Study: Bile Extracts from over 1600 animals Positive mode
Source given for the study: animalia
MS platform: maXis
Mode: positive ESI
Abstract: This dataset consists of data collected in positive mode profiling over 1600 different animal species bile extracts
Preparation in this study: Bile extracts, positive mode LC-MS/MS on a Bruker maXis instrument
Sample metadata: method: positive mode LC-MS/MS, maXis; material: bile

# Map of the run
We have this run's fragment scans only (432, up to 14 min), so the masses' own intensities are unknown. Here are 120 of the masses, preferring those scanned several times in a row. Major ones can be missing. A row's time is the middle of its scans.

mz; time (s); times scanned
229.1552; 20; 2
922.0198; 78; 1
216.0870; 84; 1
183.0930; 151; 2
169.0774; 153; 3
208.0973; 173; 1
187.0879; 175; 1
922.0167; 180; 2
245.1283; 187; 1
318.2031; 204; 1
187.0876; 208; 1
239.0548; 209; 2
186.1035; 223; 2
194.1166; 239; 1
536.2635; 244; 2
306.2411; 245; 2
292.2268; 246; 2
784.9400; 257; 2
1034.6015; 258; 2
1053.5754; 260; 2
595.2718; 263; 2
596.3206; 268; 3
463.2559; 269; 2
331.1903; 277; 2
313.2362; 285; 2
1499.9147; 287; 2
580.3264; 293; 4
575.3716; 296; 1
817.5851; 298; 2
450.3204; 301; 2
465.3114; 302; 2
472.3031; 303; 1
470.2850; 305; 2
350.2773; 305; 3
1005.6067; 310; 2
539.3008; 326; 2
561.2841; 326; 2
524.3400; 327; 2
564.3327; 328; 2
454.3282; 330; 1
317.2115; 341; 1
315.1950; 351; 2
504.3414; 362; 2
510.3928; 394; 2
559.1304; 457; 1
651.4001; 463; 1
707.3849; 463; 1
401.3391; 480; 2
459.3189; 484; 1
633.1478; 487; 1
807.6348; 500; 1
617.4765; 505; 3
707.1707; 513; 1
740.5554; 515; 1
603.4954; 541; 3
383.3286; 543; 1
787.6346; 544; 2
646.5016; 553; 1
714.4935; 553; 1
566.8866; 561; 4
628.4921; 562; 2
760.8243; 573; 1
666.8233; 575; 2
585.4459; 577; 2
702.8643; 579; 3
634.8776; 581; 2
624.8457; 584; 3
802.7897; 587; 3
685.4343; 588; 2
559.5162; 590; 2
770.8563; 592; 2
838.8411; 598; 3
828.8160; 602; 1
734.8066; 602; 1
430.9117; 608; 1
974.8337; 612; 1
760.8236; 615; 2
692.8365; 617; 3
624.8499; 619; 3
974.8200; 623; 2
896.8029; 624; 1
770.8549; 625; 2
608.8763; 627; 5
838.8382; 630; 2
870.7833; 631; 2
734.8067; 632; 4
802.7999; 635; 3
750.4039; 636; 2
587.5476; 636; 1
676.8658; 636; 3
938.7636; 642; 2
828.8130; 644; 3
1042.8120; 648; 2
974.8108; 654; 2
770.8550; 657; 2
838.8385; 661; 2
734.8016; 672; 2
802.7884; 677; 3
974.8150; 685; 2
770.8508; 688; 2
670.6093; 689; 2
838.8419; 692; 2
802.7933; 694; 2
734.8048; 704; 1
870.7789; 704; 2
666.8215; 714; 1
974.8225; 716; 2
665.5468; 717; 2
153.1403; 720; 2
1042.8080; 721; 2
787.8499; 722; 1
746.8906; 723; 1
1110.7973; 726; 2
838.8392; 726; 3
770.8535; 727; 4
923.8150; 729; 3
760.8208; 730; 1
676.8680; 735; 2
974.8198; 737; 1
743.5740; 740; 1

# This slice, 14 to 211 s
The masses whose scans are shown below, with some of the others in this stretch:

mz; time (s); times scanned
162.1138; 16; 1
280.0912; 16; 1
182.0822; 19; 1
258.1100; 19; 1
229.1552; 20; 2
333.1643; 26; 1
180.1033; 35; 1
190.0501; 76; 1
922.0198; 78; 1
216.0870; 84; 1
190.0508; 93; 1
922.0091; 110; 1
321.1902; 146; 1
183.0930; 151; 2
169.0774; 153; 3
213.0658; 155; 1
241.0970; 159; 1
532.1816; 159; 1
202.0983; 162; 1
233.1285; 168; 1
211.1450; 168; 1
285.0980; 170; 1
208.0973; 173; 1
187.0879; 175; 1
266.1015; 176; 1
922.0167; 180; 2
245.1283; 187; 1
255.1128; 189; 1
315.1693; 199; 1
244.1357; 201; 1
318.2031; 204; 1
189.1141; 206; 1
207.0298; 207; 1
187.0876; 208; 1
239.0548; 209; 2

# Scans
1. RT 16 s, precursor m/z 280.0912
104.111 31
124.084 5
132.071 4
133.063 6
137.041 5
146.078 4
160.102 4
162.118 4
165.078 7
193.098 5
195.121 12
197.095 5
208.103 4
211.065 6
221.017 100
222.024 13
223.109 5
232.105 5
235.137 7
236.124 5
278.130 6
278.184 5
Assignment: Neutral losses: C3H9N to 221.017. Fragments: 221.017 C5H11NaO6P+, 193.098 C8H18O3P+. Tentatively Glycero-3-phosphocholine, C[N+](C)(C)CCOP(=O)([O-])OCC(O)CO (C8H20NO6P, [M+Na]+).
Chance of each structure for C8H20NO6P [M+Na]+: Glycero-3-phosphocholine, C[N+](C)(C)CCOP(=O)([O-])OCC(O)CO (0.58); beta-glycerylphosphocholine, C[N+](C)(C)CCOP(=O)([O-])OC(CO)CO (0.13); something else (0.29)

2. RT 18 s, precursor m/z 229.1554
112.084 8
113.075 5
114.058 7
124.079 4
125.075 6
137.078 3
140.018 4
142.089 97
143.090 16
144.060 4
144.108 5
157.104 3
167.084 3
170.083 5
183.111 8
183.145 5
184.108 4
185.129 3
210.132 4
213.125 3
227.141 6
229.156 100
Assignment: Ion formula C11H21N2O3+; adduct and structure open. This scan alone may not settle the call. Much of the strong signal is not assigned to this ion.

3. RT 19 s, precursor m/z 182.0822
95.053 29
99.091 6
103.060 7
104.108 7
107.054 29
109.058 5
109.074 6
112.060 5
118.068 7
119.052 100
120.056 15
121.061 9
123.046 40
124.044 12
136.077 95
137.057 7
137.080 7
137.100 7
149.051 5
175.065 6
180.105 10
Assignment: Neutral losses: CH2O2 to 136.077. Tentative composition C9H12NO3+. This scan alone may not settle the call. Much of the strong signal is not assigned to this ion.

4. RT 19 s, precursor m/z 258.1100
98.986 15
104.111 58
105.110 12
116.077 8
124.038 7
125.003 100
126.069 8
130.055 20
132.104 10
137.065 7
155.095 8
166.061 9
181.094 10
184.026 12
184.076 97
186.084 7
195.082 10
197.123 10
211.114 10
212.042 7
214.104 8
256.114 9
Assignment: Appears at about the same time as scan 1, and the two masses fit one molecule, C8H20NO6P, as [M+Na]+ there and [M+H]+ here. That would make the ion C8H21NO6P+.

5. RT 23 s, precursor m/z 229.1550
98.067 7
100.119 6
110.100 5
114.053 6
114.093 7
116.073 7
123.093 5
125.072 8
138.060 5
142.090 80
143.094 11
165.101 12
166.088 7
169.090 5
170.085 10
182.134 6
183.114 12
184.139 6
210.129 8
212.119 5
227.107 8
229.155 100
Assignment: Neutral losses: C2H6O to 183.114. Ion formula C11H21N2O3+; adduct and structure open. This scan alone may not settle the call.

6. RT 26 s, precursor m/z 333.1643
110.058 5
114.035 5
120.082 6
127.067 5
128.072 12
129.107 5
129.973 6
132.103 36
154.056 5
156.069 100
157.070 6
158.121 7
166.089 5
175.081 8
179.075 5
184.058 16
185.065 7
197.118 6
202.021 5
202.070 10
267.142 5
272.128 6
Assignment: Assigned ions: 132.103 C6H14NO2+, 128.072 C6H10NO2+. Tentative composition C14H25N2O7+.

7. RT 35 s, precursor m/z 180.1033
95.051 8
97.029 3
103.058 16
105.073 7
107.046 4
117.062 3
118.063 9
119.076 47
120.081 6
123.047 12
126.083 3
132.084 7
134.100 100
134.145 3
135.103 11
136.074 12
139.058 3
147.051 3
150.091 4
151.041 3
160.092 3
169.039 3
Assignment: Formula candidates: C7H18NO2S+, score 0.35. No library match.

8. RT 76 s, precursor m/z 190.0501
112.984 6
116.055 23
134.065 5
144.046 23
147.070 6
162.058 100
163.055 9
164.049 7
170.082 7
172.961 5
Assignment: Neutral losses: CH2O2 to 144.046. Tentative composition C10H8NO3+. This scan alone may not settle the call.

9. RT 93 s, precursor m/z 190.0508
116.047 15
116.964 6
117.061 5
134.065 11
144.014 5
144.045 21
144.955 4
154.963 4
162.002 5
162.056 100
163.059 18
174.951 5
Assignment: Neutral losses: CO to 162.056, CH2O2 to 144.045. Ion C10H8NO3+, likely [M+H]+ of C10H7NO3; structure open. This scan alone may not settle the call.
Chance of each structure for C10H7NO3 [M+H]+: Kynurenic acid, O=C(O)c1cc(=O)c2ccccc2[nH]1 (0.25); 8-hydroxy-2-quinolinecarboxylic acid, O=C(O)c1ccc2cccc(O)c2n1 (0.07); something else (0.68)

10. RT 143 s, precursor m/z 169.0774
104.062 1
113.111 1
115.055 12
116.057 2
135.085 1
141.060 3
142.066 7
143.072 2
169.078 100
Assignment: Small ions: 142.066 C10H8N+, 115.055 C9H7+. No formula scored well. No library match.

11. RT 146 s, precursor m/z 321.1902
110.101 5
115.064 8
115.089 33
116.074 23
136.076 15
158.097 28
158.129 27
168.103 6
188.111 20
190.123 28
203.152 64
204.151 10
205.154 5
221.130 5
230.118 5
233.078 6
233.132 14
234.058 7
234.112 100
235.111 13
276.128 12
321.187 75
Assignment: Small ions: 158.097 C11H12N+, 136.076 C8H10NO+. No formula scored well. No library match.

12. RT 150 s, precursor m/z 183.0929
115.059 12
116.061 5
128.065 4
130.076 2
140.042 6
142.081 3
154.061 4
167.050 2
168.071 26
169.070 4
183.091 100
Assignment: Formula candidates: C9H15N2S+, score 0.16. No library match.

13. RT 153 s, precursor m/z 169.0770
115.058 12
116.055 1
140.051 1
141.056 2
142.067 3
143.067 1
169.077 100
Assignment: Neutral losses: HCN to 142.067. Ion formula C11H9N2+; adduct and structure open. This scan alone may not settle the call.

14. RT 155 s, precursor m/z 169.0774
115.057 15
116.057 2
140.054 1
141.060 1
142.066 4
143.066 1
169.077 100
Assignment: Neutral losses: HCN to 142.066. Small ions: 142.066 C10H8N+. Formula candidates: C8H13N2S+, score 0.08. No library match.

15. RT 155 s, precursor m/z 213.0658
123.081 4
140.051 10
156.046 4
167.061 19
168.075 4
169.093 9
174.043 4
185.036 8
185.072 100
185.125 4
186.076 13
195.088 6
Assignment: Neutral losses: CO to 185.072, CH2O2 to 167.061. Ion C12H9N2O2+, likely [M+H]+ of C12H8N2O2; structure open. This scan alone may not settle the call.
Chance of each structure for C12H8N2O2 [M+H]+: 9H-beta-carboline-3-carboxylic acid, O=C(O)c1cc2c3ccccc3nc-2c[nH]1 (0.11); 9H-pyrido[3,4-b]indole-3-carboxylic acid, O=C(O)c1cc2c(cn1)[nH]c1ccccc12 (0.04); something else (0.85)

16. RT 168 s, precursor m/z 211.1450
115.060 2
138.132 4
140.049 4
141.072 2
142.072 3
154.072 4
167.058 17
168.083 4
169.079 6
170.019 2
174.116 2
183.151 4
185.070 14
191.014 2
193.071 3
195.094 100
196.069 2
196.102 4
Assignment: Ion formula C11H19N2O2+; adduct and structure open. This scan alone may not settle the call. Much of the strong signal is not assigned to this ion.

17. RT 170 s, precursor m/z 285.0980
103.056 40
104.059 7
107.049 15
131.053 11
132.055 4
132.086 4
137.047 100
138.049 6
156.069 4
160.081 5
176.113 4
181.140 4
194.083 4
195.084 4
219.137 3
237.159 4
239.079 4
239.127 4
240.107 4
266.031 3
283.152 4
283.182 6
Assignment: Tentative composition C14H13N4O3+.

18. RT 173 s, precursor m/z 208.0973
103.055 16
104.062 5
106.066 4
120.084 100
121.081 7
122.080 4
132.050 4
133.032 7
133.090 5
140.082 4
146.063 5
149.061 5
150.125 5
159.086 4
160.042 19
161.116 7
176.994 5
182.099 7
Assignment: Ion formula C11H14NO3+; adduct and structure open. This scan alone may not settle the call. Much of the strong signal is not assigned to this ion.

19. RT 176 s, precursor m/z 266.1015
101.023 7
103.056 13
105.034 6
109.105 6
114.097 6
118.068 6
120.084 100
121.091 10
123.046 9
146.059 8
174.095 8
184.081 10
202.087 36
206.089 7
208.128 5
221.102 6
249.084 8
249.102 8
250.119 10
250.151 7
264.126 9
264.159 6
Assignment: Neutral losses: CH2O2 + H2O to 202.087. Assigned product ions: 202.087 C12H12NO2+, 146.059 C9H8NO+, 105.034 C7H5O+, 101.023 C4H5O3+. Ion C13H16NO5+, likely [M+H]+ of C13H15NO5; structure open. Much of the strong signal is not assigned to this ion.

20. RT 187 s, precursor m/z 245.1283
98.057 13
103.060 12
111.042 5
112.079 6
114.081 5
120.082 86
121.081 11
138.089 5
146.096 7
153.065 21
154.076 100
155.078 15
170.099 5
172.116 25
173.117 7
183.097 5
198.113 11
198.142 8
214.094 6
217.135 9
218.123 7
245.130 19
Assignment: Ion formula C14H17N2O2+; adduct and structure open. This scan alone may not settle the call. Much of the strong signal is not assigned to this ion.

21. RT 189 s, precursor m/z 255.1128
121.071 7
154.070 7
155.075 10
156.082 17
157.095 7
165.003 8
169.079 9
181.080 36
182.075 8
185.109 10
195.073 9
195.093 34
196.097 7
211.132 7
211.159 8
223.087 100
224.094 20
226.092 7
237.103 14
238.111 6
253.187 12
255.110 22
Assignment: Neutral losses: H2O to 237.103, CH4O to 223.087, C2H4O2 to 195.093. Fragments: 237.103 C15H13N2O+, 223.087 C14H11N2O+, 156.082 C11H10N+. [M+H]+ of C15H14N2O2, probably Infractin, COC(=O)CCc1nccc2c1[nH]c1ccccc12.
Chance of each structure for C15H14N2O2 [M+H]+: Infractin, COC(=O)CCc1nccc2c1[nH]c1ccccc12 (0.70); something else (0.30)

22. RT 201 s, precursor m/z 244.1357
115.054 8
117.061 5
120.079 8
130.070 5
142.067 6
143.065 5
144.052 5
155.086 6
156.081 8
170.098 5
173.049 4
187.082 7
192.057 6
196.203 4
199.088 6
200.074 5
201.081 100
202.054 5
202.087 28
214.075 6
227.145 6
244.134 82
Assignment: Formula candidates: C12H22NO2S+, score 0.11. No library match.

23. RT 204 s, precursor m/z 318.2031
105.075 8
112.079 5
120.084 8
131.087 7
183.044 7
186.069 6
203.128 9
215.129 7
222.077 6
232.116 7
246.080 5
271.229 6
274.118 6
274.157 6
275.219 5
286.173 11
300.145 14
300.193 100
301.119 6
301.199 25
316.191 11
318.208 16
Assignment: Neutral losses: H2O to 300.193. Tentative composition C14H28N3O5+. This scan alone may not settle the call.

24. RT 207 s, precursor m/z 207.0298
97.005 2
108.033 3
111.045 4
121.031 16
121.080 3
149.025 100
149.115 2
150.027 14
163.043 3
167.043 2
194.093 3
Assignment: Neutral losses: C3H2O3 to 121.031. Formula candidates: C7H11O5S+, score 0.23. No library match.

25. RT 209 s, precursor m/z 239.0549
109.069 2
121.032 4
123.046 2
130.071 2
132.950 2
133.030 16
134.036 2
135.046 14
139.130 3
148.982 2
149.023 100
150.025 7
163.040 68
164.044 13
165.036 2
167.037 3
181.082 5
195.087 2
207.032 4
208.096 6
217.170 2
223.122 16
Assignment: Ion C11H11O6+, likely [M+H]+ of C11H10O6; structure open.

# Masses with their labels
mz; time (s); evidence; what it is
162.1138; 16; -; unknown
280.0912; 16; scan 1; tentatively Glycero-3-phosphocholine, C8H20NO6P [M+Na]+
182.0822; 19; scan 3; tentatively C9H12NO3+ (the spectrum may be mixed)
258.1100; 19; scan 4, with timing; probably [M+H]+ of the molecule that gives 280.0912 (tentatively Glycero-3-phosphocholine)
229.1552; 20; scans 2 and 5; probably C11H21N2O3+ (the spectrum may be mixed)
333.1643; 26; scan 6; tentatively C14H25N2O7+
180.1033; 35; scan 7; unknown
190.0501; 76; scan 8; tentatively C10H8NO3+
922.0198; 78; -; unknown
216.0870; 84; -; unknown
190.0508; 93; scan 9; probably C10H7NO3 [M+H]+
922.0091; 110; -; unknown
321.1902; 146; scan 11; unknown
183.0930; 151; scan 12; unknown
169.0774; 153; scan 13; probably C11H9N2+
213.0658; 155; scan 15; probably C12H8N2O2 [M+H]+
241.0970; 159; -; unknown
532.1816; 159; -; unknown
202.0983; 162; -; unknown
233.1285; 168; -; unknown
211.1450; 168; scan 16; probably C11H19N2O2+ (the spectrum may be mixed)
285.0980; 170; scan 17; tentatively C14H13N4O3+
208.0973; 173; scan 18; probably C11H14NO3+ (the spectrum may be mixed)
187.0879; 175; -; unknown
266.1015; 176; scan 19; probably C13H15NO5 [M+H]+ (the spectrum may be mixed)
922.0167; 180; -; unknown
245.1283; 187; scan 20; probably C14H17N2O2+ (the spectrum may be mixed)
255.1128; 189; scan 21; likely Infractin, C15H14N2O2 [M+H]+
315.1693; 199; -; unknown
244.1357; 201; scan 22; unknown
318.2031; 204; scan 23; tentatively C14H28N3O5+
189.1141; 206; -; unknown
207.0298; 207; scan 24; unknown
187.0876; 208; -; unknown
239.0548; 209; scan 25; probably C11H10O6 [M+H]+

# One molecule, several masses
- At 16 s, 2 masses probably come from one molecule, tentatively Glycero-3-phosphocholine (C8H20NO6P): 280.0912 [M+Na]+ and 258.1100 [M+H]+.